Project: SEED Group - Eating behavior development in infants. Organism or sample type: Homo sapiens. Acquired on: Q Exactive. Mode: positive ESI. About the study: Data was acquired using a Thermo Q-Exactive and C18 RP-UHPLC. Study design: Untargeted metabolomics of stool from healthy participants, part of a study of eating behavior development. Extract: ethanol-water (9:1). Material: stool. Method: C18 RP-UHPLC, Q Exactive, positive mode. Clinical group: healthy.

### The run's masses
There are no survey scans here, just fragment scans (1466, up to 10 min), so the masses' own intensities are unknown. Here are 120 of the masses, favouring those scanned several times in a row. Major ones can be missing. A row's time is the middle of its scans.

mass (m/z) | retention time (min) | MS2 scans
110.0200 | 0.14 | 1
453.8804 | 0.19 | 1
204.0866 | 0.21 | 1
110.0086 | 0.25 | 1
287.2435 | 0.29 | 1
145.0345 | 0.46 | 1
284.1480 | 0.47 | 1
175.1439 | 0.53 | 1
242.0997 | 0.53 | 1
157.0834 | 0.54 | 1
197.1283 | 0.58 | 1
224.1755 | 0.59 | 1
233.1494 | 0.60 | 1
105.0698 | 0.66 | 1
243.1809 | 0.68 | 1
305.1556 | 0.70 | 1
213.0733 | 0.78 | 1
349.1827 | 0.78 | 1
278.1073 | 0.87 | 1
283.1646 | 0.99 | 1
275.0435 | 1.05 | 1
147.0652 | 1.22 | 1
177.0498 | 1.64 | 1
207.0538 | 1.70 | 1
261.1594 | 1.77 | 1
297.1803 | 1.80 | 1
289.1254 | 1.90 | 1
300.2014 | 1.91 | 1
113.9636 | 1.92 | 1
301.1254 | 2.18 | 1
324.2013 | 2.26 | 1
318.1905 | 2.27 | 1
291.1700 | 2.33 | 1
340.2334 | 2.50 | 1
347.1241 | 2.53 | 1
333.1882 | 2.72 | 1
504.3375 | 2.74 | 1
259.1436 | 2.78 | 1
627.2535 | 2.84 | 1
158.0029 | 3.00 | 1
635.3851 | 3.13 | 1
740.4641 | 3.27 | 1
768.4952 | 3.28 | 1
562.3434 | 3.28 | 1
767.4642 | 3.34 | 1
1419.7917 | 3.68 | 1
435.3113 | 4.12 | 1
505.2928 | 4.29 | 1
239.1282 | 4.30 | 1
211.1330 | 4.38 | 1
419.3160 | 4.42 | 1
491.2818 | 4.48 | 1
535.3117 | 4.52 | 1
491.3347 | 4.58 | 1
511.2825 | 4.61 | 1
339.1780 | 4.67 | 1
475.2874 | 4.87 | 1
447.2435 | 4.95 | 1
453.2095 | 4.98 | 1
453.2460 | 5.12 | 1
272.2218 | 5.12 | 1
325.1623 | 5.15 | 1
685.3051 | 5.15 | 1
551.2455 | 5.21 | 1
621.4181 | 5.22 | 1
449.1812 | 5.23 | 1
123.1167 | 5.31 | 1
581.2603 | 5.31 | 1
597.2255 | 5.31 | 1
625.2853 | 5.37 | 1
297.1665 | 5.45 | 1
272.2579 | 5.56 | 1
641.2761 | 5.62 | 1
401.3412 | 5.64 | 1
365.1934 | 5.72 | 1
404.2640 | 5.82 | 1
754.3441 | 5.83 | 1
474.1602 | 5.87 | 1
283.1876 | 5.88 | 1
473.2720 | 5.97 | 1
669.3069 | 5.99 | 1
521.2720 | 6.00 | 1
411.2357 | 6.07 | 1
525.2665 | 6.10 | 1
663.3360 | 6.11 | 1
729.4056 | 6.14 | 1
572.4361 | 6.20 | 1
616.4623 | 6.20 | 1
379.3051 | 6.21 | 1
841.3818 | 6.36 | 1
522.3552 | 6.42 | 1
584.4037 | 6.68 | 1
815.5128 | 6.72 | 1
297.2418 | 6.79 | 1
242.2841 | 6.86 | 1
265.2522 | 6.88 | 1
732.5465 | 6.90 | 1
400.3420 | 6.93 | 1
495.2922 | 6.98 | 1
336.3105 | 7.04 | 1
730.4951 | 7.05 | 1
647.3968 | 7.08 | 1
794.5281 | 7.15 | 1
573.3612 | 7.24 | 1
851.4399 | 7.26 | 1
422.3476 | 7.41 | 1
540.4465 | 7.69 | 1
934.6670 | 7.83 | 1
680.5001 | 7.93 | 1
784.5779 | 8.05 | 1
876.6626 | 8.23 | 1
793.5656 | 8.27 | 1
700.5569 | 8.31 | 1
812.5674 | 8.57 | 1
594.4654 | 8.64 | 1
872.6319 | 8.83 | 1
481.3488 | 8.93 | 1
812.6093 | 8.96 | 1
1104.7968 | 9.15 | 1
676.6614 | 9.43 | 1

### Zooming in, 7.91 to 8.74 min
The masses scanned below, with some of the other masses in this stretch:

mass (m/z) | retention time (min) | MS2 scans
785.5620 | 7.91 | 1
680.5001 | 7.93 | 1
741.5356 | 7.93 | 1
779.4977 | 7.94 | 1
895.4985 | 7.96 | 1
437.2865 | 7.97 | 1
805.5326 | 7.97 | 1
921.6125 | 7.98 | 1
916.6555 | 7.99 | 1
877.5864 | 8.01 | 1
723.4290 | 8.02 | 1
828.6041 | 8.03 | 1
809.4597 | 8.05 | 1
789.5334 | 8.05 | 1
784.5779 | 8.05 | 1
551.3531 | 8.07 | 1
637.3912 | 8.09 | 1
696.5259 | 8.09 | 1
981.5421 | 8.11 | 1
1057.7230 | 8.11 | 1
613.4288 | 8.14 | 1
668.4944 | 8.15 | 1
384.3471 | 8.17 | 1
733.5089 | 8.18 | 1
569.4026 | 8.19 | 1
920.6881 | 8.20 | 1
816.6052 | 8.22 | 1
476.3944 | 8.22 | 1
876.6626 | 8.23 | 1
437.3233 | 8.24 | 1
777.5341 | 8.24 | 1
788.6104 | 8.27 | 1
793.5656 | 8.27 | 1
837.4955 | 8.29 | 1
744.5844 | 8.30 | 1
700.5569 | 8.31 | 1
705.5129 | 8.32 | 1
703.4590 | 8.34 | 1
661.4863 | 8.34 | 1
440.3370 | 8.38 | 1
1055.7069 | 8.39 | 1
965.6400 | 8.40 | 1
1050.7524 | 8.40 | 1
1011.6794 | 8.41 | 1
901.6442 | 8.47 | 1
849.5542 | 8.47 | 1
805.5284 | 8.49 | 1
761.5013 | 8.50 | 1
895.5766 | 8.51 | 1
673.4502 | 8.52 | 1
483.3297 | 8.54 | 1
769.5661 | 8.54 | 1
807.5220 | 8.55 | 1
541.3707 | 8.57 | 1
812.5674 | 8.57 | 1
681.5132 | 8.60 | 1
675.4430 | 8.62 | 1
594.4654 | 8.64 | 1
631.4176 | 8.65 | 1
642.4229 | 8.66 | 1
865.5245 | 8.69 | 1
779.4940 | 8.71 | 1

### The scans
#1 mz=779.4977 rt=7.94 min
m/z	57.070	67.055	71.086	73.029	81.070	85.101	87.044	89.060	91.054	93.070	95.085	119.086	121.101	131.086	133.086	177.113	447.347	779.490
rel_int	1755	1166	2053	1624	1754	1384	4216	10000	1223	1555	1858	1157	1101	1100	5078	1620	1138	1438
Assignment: Fragments with one fitting formula: 131.086 C10H11+, 121.101 C9H13+, 119.086 C9H11+, 95.085 C7H11+, 93.070 C7H9+, 91.054 C7H7+, 89.060 C4H9O2+, 87.044 C4H7O2+, 85.101 C6H13+, 81.070 C6H9+, 73.029 C3H5O2+, 71.086 C5H11+, 67.055 C5H7+, 57.070 C4H9+.

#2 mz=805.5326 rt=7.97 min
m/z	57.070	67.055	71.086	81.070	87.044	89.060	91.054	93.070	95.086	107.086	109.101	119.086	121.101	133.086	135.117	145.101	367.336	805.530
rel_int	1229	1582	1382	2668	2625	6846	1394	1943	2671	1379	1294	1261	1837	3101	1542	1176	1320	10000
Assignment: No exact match. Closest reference: Mogroside IIA1, CC(CCC(OC1OC(COC2OC(CO)C(O)C(O)C2O)C(O)C(O)C1O)C(C)(C)O)C1CCC2(C)C3CC=C4C(CCC(O)C4(C)C)C3(C)C(O)CC12C ([M+H]+ 801.4995), shifted by +4.0313 (+H4). That gives C42H76O14 ([M+H]+). The scaffold is a hypothesis.
Peak formulas, by exact mass:
  67.055 C5H7+
  71.086 C5H11+
  81.070 C6H9+
  89.060 C4H9O2+
  91.054 C7H7+
  93.070 C7H9+
  95.086 C7H11+
  107.086 C8H11+
  109.101 C8H13+
  119.086 C9H11+
  121.101 C9H13+
  135.117 C10H15+
  145.101 C11H13+
  805.530 precursor

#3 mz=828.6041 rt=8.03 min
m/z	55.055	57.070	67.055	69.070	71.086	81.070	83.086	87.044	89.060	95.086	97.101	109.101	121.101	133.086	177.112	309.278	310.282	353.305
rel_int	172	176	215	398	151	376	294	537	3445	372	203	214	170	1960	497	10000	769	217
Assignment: Tentatively CCCCCCCCC=CCCCCCCCC(=O)OCCOCCOCCOCCOCCOCCOCCOCCOCCOCCOCCOCCO or a related isomer (C42H82O14, [M+NH4]+).
Peak formulas, by exact mass:
  87.044 C4H7O2+
  89.060 C4H9O2+
  177.112 C8H17O4+
  309.278 C20H37O2+

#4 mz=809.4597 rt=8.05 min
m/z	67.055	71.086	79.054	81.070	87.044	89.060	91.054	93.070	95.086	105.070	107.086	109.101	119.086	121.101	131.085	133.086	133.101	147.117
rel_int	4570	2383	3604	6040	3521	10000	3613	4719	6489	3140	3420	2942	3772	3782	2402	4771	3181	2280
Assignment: Fragments with one fitting formula: 147.117 C11H15+, 131.085 C10H11+, 121.101 C9H13+, 119.086 C9H11+, 109.101 C8H13+, 107.086 C8H11+, 105.070 C8H9+, 95.086 C7H11+, 93.070 C7H9+, 91.054 C7H7+, 89.060 C4H9O2+, 87.044 C4H7O2+, 81.070 C6H9+, 79.054 C6H7+, 71.086 C5H11+, 67.055 C5H7+.

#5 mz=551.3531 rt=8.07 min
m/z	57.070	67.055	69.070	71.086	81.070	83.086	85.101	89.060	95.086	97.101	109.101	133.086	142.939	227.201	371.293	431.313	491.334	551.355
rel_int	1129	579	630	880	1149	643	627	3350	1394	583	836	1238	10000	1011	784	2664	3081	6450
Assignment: Ion C29H52NaO8+, likely [M+Na]+ of C29H52O8; structure open.
Peak formulas, by exact mass:
  57.070 C4H9+
  67.055 C5H7+
  69.070 C5H9+
  71.086 C5H11+
  81.070 C6H9+
  83.086 C6H11+
  85.101 C6H13+
  95.086 C7H11+
  97.101 C7H13+
  109.101 C8H13+
  227.201 C14H27O2+
  371.293 C23H40NaO2+
  431.313 C25H44NaO4+
  491.334 C27H48NaO6+ loss of C2H4O2
  551.355 precursor

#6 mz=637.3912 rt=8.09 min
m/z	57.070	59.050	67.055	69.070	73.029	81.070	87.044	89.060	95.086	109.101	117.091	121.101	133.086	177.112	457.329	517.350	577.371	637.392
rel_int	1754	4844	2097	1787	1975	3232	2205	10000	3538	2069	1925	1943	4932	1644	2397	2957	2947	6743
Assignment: Mass differences fit C2H4O2 to 577.371, C6H12O6 to 457.329. Fragments with one fitting formula: 121.101 C9H13+, 117.091 C6H13O2+, 109.101 C8H13+, 95.086 C7H11+, 89.060 C4H9O2+, 87.044 C4H7O2+, 81.070 C6H9+, 73.029 C3H5O2+, 69.070 C5H9+, 67.055 C5H7+, 59.050 C3H7O+, 57.070 C4H9+. Formula candidates: C30H57N2O12+, score 0.09.

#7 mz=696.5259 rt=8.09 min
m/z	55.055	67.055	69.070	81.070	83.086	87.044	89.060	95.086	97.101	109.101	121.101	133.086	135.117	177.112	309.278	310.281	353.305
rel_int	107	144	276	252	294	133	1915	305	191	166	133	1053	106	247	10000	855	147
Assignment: Tentatively CCCCCCCCC=CCCCCCCCC(=O)OCCOCCOCCOCCOCCOCCOCCOCCOCCO or a related isomer (C36H70O11, [M+NH4]+). Likely class: Fatty Acyls.
Peak formulas, by exact mass:
  89.060 C4H9O2+
  309.278 C20H37O2+

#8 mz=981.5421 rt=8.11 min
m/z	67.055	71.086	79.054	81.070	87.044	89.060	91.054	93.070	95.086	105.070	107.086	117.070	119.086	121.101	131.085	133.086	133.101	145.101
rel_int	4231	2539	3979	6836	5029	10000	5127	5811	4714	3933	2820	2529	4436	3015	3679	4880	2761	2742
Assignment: Fragments with one fitting formula: 145.101 C11H13+, 131.085 C10H11+, 121.101 C9H13+, 119.086 C9H11+, 117.070 C9H9+, 107.086 C8H11+, 105.070 C8H9+, 95.086 C7H11+, 93.070 C7H9+, 91.054 C7H7+, 89.060 C4H9O2+, 87.044 C4H7O2+, 81.070 C6H9+, 79.054 C6H7+, 71.086 C5H11+, 67.055 C5H7+.

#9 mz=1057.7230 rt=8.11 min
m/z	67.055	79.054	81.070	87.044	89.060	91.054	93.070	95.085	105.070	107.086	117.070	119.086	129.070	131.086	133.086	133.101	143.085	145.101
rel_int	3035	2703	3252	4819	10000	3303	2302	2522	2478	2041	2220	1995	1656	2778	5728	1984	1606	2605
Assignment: Tentatively CCCCCCCCCCCCCCCCOCCOCCOCCOCCOCCOCCOCCOCCOCCOCCOCCOCCOCCOCCOCCOCCOCCOCCO or a related isomer (C52H106O19, [M+Na]+). Likely class: Organooxygen compounds. This ion alone may not settle the call.
Peak formulas, by exact mass:
  67.055 C5H7+
  79.054 C6H7+
  81.070 C6H9+
  87.044 C4H7O2+
  89.060 C4H9O2+
  91.054 C7H7+
  93.070 C7H9+
  95.085 C7H11+
  105.070 C8H9+
  107.086 C8H11+
  117.070 C9H9+
  119.086 C9H11+
  129.070 C10H9+
  131.086 C10H11+
  143.085 C11H11+
  145.101 C11H13+

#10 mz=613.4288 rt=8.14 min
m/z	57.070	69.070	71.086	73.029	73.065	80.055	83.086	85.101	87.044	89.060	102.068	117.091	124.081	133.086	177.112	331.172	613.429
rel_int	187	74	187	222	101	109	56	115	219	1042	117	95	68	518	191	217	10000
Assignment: Tentative composition C32H62NaO9+. This ion alone may not settle the call.
Peak formulas, by exact mass:
  57.070 C4H9+
  69.070 C5H9+
  71.086 C5H11+
  73.029 C3H5O2+
  73.065 C4H9O+
  83.086 C6H11+
  85.101 C6H13+
  87.044 C4H7O2+
  117.091 C6H13O2+
  331.172 C14H28NaO7+
  613.429 precursor

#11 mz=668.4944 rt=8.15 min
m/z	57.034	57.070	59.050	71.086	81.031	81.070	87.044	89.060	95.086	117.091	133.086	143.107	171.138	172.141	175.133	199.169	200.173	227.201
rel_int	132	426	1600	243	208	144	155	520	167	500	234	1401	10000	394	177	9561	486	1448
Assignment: Tentatively CCCCCCCCCC(=O)OCCOCCOCCOCCOCCOCCOCCOCCOC(=O)CCCCCCC (C34H66O11, [M+NH4]+).
Peak formulas, by exact mass:
  57.070 C4H9+
  59.050 C3H7O+
  89.060 C4H9O2+
  117.091 C6H13O2+
  143.107 C8H15O2+
  171.138 C10H19O2+
  199.169 C12H23O2+
  227.201 C14H27O2+
Ranked candidates for C34H66O11 [M+NH4]+:
  CCCCCCCCCC(=O)OCCOCCOCCOCCOCCOCCOCCOCCOC(=O)CCCCCCC, p=0.52
  CCCCCCCCCC(=O)OCCOCCOCCOCCOCCOCCOCCOCCOC(=O)C(CC)CCCC, p=0.18
  other, p=0.30

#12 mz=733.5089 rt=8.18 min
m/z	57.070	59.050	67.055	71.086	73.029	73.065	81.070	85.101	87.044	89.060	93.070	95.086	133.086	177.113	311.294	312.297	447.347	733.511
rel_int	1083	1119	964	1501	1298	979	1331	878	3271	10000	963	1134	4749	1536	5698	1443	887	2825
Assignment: Tentative composition C37H74NaO12+. This ion alone may not settle the call.
Peak formulas, by exact mass:
  57.070 C4H9+
  59.050 C3H7O+
  67.055 C5H7+
  71.086 C5H11+
  73.029 C3H5O2+
  73.065 C4H9O+
  81.070 C6H9+
  85.101 C6H13+
  87.044 C4H7O2+
  89.060 C4H9O2+
  93.070 C7H9+
  95.086 C7H11+
  177.113 C8H17O4+
  311.294 C20H39O2+
  733.511 precursor

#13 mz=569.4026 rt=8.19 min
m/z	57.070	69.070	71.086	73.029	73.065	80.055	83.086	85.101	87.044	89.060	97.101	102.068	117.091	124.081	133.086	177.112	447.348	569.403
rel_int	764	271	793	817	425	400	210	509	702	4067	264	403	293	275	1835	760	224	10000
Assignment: Tentative composition C30H58NaO8+. This ion alone may not settle the call.
Peak formulas, by exact mass:
  57.070 C4H9+
  69.070 C5H9+
  71.086 C5H11+
  73.029 C3H5O2+
  73.065 C4H9O+
  83.086 C6H11+
  85.101 C6H13+
  87.044 C4H7O2+
  97.101 C7H13+
  117.091 C6H13O2+
  447.348 C28H47O4+
  569.403 precursor

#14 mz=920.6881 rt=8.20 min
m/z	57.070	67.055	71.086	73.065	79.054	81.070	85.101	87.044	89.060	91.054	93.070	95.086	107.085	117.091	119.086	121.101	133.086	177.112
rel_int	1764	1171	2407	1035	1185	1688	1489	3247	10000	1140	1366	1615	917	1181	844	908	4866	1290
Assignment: Tentatively CCCCCCCCCCCCCCCCOCCOCCOCCOCCOCCOCCOCCOCCOCCOCCOCCOCCOCCOCCOCCO or a related isomer (C46H94O16, [M+NH4]+). Likely class: Organooxygen compounds. This scan alone may not settle the call.
Peak formulas, by exact mass:
  57.070 C4H9+
  67.055 C5H7+
  71.086 C5H11+
  73.065 C4H9O+
  79.054 C6H7+
  81.070 C6H9+
  85.101 C6H13+
  87.044 C4H7O2+
  89.060 C4H9O2+
  91.054 C7H7+
  93.070 C7H9+
  95.086 C7H11+
  107.085 C8H11+
  117.091 C6H13O2+
  119.086 C9H11+
  121.101 C9H13+
  177.112 C8H17O4+
Ranked candidates for C46H94O16 [M+NH4]+:
  CCCCCCCCCCCCCCCCOCCOCCOCCOCCOCCOCCOCCOCCOCCOCCOCCOCCOCCOCCOCCO, p=0.30
  other, p=0.70

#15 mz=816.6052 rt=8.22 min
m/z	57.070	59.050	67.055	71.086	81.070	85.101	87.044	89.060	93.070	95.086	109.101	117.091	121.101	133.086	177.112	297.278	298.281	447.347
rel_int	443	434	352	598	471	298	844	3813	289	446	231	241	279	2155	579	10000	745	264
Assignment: Ion C41H86NO14+, likely [M+NH4]+ of C41H82O14; structure open.
Peak formulas, by exact mass:
  57.070 C4H9+
  59.050 C3H7O+
  71.086 C5H11+
  81.070 C6H9+
  87.044 C4H7O2+
  89.060 C4H9O2+
  95.086 C7H11+
  177.112 C8H17O4+
  297.278 C19H37O2+
Ranked candidates for C41H82O14 [M+NH4]+:
  CCCCCCCCCCCCCCCCC(=O)OCCOCCOCCOCCOCCOCCOCCOCCOCCOCCOCCOCCO (in silico), p=0.13
  other, p=0.87

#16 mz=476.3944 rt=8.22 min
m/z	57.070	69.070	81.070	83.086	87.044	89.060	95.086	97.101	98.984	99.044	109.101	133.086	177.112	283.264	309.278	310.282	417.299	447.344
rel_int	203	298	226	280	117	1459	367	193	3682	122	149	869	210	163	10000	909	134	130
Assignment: Ion C26H54NO6+, likely [M+NH4]+ of C26H50O6; structure open. Much of the strong signal is not assigned to this ion.

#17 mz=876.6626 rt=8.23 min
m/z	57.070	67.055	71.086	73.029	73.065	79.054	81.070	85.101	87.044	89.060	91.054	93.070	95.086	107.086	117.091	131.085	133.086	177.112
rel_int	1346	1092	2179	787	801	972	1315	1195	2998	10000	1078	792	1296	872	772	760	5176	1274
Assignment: Tentatively CCCCCCCCCCCCCCCCOCCOCCOCCOCCOCCOCCOCCOCCOCCOCCOCCOCCOCCOCCO or a related isomer (C44H90O15, [M+NH4]+). Likely class: Organooxygen compounds.
Peak formulas, by exact mass:
  57.070 C4H9+
  67.055 C5H7+
  71.086 C5H11+
  73.029 C3H5O2+
  73.065 C4H9O+
  79.054 C6H7+
  81.070 C6H9+
  85.101 C6H13+
  87.044 C4H7O2+
  89.060 C4H9O2+
  91.054 C7H7+
  93.070 C7H9+
  95.086 C7H11+
  107.086 C8H11+
  117.091 C6H13O2+
  131.085 C10H11+
  177.112 C8H17O4+

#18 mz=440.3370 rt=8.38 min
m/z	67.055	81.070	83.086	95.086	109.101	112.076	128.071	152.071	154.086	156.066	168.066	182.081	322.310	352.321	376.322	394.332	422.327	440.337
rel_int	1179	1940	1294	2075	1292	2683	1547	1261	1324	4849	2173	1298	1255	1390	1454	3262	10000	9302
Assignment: The ion is C25H46NO5+.
Peak formulas, by exact mass:
  67.055 C5H7+
  81.070 C6H9+
  83.086 C6H11+
  95.086 C7H11+
  109.101 C8H13+
  112.076 C6H10NO+
  128.071 C6H10NO2+
  152.071 C8H10NO2+
  154.086 C8H12NO2+
  156.066 C7H10NO3+
  168.066 C8H10NO3+
  182.081 C9H12NO3+
  322.310 C21H40NO+
  352.321 C22H42NO2+ loss of C3H4O3
  376.322 C24H42NO2+ loss of CH2O2 + H2O
  394.332 C24H44NO3+ loss of CH2O2
  422.327 C25H44NO4+ loss of H2O
  440.337 precursor

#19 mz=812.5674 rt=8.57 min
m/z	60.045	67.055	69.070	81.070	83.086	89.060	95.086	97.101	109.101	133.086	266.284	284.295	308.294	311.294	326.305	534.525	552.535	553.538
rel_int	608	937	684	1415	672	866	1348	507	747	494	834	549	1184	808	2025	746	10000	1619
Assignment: Ion C41H83NO12P+, likely [M+H]+ of C41H82NO12P; structure open. Likely class: Sphingolipids.
Peak formulas, by exact mass:
  60.045 C2H6NO+
  67.055 C5H7+
  69.070 C5H9+
  81.070 C6H9+
  83.086 C6H11+
  95.086 C7H11+
  97.101 C7H13+
  109.101 C8H13+
  266.284 C18H36N+
  284.295 C18H38NO+
  308.294 C20H38NO+
  311.294 C20H39O2+
  326.305 C20H40NO2+
  534.525 C35H68NO2+
  552.535 C35H70NO3+

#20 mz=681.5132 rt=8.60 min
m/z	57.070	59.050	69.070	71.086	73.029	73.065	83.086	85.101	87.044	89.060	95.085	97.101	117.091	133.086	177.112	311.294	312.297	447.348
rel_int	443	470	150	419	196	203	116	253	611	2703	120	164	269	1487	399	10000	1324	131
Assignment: Tentatively CCCCCCCCCCCCCCCCCC(=O)OCCOCCOCCOCCOCCOCCOCCOCCOCCO or a related isomer (C36H72O11, [M+H]+). Likely class: Fatty Acyls.
Peak formulas, by exact mass:
  57.070 C4H9+
  59.050 C3H7O+
  71.086 C5H11+
  87.044 C4H7O2+
  89.060 C4H9O2+
  311.294 C20H39O2+

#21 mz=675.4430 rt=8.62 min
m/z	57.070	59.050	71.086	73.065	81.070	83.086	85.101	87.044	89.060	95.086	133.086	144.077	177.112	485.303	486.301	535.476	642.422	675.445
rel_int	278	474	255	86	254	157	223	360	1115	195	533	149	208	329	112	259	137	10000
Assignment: Fragments with one fitting formula: 95.086 C7H11+, 89.060 C4H9O2+, 87.044 C4H7O2+, 85.101 C6H13+, 83.086 C6H11+, 81.070 C6H9+, 73.065 C4H9O+, 71.086 C5H11+, 59.050 C3H7O+, 57.070 C4H9+.

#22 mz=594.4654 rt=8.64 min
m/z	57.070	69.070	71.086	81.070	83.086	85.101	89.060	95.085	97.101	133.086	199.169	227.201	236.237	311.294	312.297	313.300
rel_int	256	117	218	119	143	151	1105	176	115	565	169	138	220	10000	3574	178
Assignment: Tentatively CCCCCCCCCCCCCCCCCC(=O)OCCOCCOCCOCCOCCOCCOCCO or a related isomer (C32H64O9, [M+H]+). The selected precursor is its M+1 isotope peak.

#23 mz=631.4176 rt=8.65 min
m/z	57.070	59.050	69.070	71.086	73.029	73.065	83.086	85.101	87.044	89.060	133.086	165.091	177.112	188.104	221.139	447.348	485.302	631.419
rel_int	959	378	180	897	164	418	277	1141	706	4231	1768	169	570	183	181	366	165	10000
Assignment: Fragments with one fitting formula: 89.060 C4H9O2+, 87.044 C4H7O2+, 85.101 C6H13+, 83.086 C6H11+, 73.065 C4H9O+, 71.086 C5H11+, 59.050 C3H7O+, 57.070 C4H9+. Formula candidates: C30H64O11P+, score 0.14; C37H59O8+, score 0.10; C35H60NaO8+, score 0.09.

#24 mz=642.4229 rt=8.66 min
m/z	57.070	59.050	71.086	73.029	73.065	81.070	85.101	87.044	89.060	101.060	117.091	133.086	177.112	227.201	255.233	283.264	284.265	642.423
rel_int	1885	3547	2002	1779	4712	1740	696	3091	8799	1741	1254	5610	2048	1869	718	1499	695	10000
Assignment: Fragments with one fitting formula: 117.091 C6H13O2+, 101.060 C5H9O2+, 89.060 C4H9O2+, 87.044 C4H7O2+, 85.101 C6H13+, 81.070 C6H9+, 73.065 C4H9O+, 73.029 C3H5O2+, 71.086 C5H11+, 59.050 C3H7O+, 57.070 C4H9+. Formula candidates: C34H60NO10+, score 0.12.

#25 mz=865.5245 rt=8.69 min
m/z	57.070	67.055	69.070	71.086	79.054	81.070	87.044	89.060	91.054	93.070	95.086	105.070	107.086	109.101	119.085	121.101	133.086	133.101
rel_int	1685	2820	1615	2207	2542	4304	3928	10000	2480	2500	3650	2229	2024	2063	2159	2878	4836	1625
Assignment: Fragments with one fitting formula: 121.101 C9H13+, 119.085 C9H11+, 109.101 C8H13+, 107.086 C8H11+, 105.070 C8H9+, 95.086 C7H11+, 93.070 C7H9+, 91.054 C7H7+, 89.060 C4H9O2+, 87.044 C4H7O2+, 81.070 C6H9+, 79.054 C6H7+, 71.086 C5H11+, 69.070 C5H9+, 67.055 C5H7+, 57.070 C4H9+.

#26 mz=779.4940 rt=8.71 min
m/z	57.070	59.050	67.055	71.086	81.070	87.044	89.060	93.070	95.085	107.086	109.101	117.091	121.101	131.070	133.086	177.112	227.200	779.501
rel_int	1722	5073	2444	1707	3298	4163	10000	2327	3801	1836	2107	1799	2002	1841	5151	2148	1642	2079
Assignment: Fragments with one fitting formula: 131.070 C6H11O3+, 121.101 C9H13+, 109.101 C8H13+, 107.086 C8H11+, 95.085 C7H11+, 93.070 C7H9+, 89.060 C4H9O2+, 87.044 C4H7O2+, 81.070 C6H9+, 71.086 C5H11+, 67.055 C5H7+, 59.050 C3H7O+, 57.070 C4H9+.

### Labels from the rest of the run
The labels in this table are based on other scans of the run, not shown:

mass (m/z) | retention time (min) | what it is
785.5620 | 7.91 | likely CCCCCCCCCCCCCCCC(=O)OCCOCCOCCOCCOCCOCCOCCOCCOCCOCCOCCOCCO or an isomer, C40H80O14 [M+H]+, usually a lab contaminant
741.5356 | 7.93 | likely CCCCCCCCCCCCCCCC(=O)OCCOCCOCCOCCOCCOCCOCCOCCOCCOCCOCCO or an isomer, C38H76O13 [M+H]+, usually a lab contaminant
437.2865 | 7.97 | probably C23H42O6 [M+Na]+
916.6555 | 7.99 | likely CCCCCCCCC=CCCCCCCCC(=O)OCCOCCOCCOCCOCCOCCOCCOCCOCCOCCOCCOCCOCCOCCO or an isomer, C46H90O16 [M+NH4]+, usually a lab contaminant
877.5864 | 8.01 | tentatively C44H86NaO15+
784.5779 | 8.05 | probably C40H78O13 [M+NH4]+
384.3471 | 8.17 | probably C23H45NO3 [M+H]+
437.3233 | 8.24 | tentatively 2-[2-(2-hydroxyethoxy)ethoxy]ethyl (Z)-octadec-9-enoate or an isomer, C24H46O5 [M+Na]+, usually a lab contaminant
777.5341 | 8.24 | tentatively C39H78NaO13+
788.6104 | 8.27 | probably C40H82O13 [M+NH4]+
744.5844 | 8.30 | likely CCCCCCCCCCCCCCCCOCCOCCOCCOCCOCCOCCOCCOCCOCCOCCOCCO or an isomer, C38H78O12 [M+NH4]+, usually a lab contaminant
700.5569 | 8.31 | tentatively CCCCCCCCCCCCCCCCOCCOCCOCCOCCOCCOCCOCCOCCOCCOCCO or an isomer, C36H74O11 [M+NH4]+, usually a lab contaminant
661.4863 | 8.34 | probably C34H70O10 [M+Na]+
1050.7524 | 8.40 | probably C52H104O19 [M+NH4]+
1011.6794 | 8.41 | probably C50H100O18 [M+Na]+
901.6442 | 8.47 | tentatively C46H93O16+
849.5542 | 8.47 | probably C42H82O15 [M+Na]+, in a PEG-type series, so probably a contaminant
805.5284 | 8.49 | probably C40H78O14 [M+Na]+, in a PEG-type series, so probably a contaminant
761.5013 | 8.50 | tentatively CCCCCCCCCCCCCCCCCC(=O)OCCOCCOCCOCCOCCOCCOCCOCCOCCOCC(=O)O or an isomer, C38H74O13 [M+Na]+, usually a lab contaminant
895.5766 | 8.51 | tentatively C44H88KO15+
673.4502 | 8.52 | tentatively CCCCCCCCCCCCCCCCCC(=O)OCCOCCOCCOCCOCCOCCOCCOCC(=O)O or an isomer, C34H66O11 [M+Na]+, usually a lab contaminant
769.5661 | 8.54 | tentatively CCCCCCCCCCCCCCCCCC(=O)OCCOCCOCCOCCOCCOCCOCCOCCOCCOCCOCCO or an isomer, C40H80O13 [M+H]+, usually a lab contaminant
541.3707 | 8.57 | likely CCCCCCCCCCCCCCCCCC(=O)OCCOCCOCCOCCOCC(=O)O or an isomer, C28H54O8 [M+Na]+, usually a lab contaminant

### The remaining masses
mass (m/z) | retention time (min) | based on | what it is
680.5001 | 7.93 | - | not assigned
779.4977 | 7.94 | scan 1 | not assigned
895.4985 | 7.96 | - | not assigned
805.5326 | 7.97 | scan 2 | probably C42H76O14 [M+H]+
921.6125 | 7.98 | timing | probably [M+Na]+ of the molecule that gives 916.6555 (C46H90O16), usually a lab contaminant
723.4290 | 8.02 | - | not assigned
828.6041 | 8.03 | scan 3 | tentatively CCCCCCCCC=CCCCCCCCC(=O)OCCOCCOCCOCCOCCOCCOCCOCCOCCOCCOCCOCCO or an isomer, C42H82O14 [M+NH4]+, usually a lab contaminant
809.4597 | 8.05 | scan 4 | not assigned
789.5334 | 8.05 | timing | probably [M+Na]+ of the molecule that gives 784.5779 (C40H78O13)
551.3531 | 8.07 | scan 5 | probably C29H52O8 [M+Na]+
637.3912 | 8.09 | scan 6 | not assigned
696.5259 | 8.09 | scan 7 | tentatively CCCCCCCCC=CCCCCCCCC(=O)OCCOCCOCCOCCOCCOCCOCCOCCOCCO or an isomer, C36H70O11 [M+NH4]+, usually a lab contaminant
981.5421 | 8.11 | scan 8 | not assigned
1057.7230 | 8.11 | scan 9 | tentatively CCCCCCCCCCCCCCCCOCCOCCOCCOCCOCCOCCOCCOCCOCCOCCOCCOCCOCCOCCOCCOCCOCCOCCO or an isomer, C52H106O19 [M+Na]+, usually a lab contaminant
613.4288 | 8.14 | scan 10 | tentatively C32H62NaO9+
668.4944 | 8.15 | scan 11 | tentatively CCCCCCCCCC(=O)OCCOCCOCCOCCOCCOCCOCCOCCOC(=O)CCCCCCC, C34H66O11 [M+NH4]+, usually a lab contaminant
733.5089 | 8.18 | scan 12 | tentatively C37H74NaO12+
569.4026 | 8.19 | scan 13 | tentatively C30H58NaO8+
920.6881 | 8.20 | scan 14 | tentatively CCCCCCCCCCCCCCCCOCCOCCOCCOCCOCCOCCOCCOCCOCCOCCOCCOCCOCCOCCOCCO or an isomer, C46H94O16 [M+NH4]+, usually a lab contaminant
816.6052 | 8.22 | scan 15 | probably C41H82O14 [M+NH4]+
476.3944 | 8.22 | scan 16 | probably C26H50O6 [M+NH4]+ (the spectrum may be mixed)
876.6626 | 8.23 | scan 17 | tentatively CCCCCCCCCCCCCCCCOCCOCCOCCOCCOCCOCCOCCOCCOCCOCCOCCOCCOCCOCCO or an isomer, C44H90O15 [M+NH4]+, usually a lab contaminant
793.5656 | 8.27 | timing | probably [M+Na]+ of the molecule that gives 788.6104 (C40H82O13)
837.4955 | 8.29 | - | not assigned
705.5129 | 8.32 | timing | probably [M+Na]+ of the molecule that gives 700.5569 (C36H74O11), usually a lab contaminant
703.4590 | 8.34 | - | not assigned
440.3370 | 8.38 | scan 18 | C25H46NO5+
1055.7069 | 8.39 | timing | probably [M+Na]+ of the molecule that gives 1050.7524 (C52H104O19)
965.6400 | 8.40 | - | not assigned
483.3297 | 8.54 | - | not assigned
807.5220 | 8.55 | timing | probably [M+K]+ of the molecule that gives 769.5661 (C40H80O13), usually a lab contaminant
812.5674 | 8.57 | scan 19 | probably C41H82NO12P [M+H]+
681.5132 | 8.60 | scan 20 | tentatively CCCCCCCCCCCCCCCCCC(=O)OCCOCCOCCOCCOCCOCCOCCOCCOCCO or an isomer, C36H72O11 [M+H]+, usually a lab contaminant
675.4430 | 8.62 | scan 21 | not assigned
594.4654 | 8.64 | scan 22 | perhaps an isotope peak of C32H65O9+
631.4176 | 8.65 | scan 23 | not assigned
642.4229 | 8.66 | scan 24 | not assigned
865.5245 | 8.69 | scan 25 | not assigned
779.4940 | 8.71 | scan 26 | not assigned

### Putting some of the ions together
- At 7.99 min, 2 masses probably come from one molecule, likely CCCCCCCCC=CCCCCCCCC(=O)OCCOCCOCCOCCOCCOCCOCCOCCOCCOCCOCCOCCOCCOCCO or an isomer (C46H90O16), usually a lab contaminant: 916.6555 [M+NH4]+ and 921.6125 [M+Na]+.
- At 8.05 min, 2 masses probably come from one molecule, C40H78O13: 784.5779 [M+NH4]+ and 789.5334 [M+Na]+.
- At 8.27 min, 2 masses probably come from one molecule, C40H82O13: 788.6104 [M+NH4]+ and 793.5656 [M+Na]+.
- At 8.31 min, 2 masses probably come from one molecule, tentatively CCCCCCCCCCCCCCCCOCCOCCOCCOCCOCCOCCOCCOCCOCCOCCO or an isomer (C36H74O11), usually a lab contaminant: 700.5569 [M+NH4]+ and 705.5129 [M+Na]+.
- At 8.40 min, 2 masses probably come from one molecule, C52H104O19: 1050.7524 [M+NH4]+ and 1055.7069 [M+Na]+.
- At 8.54 min, 2 masses probably come from one molecule, tentatively CCCCCCCCCCCCCCCCCC(=O)OCCOCCOCCOCCOCCOCCOCCOCCOCCOCCOCCO or an isomer (C40H80O13), usually a lab contaminant: 769.5661 [M+H]+ and 807.5220 [M+K]+.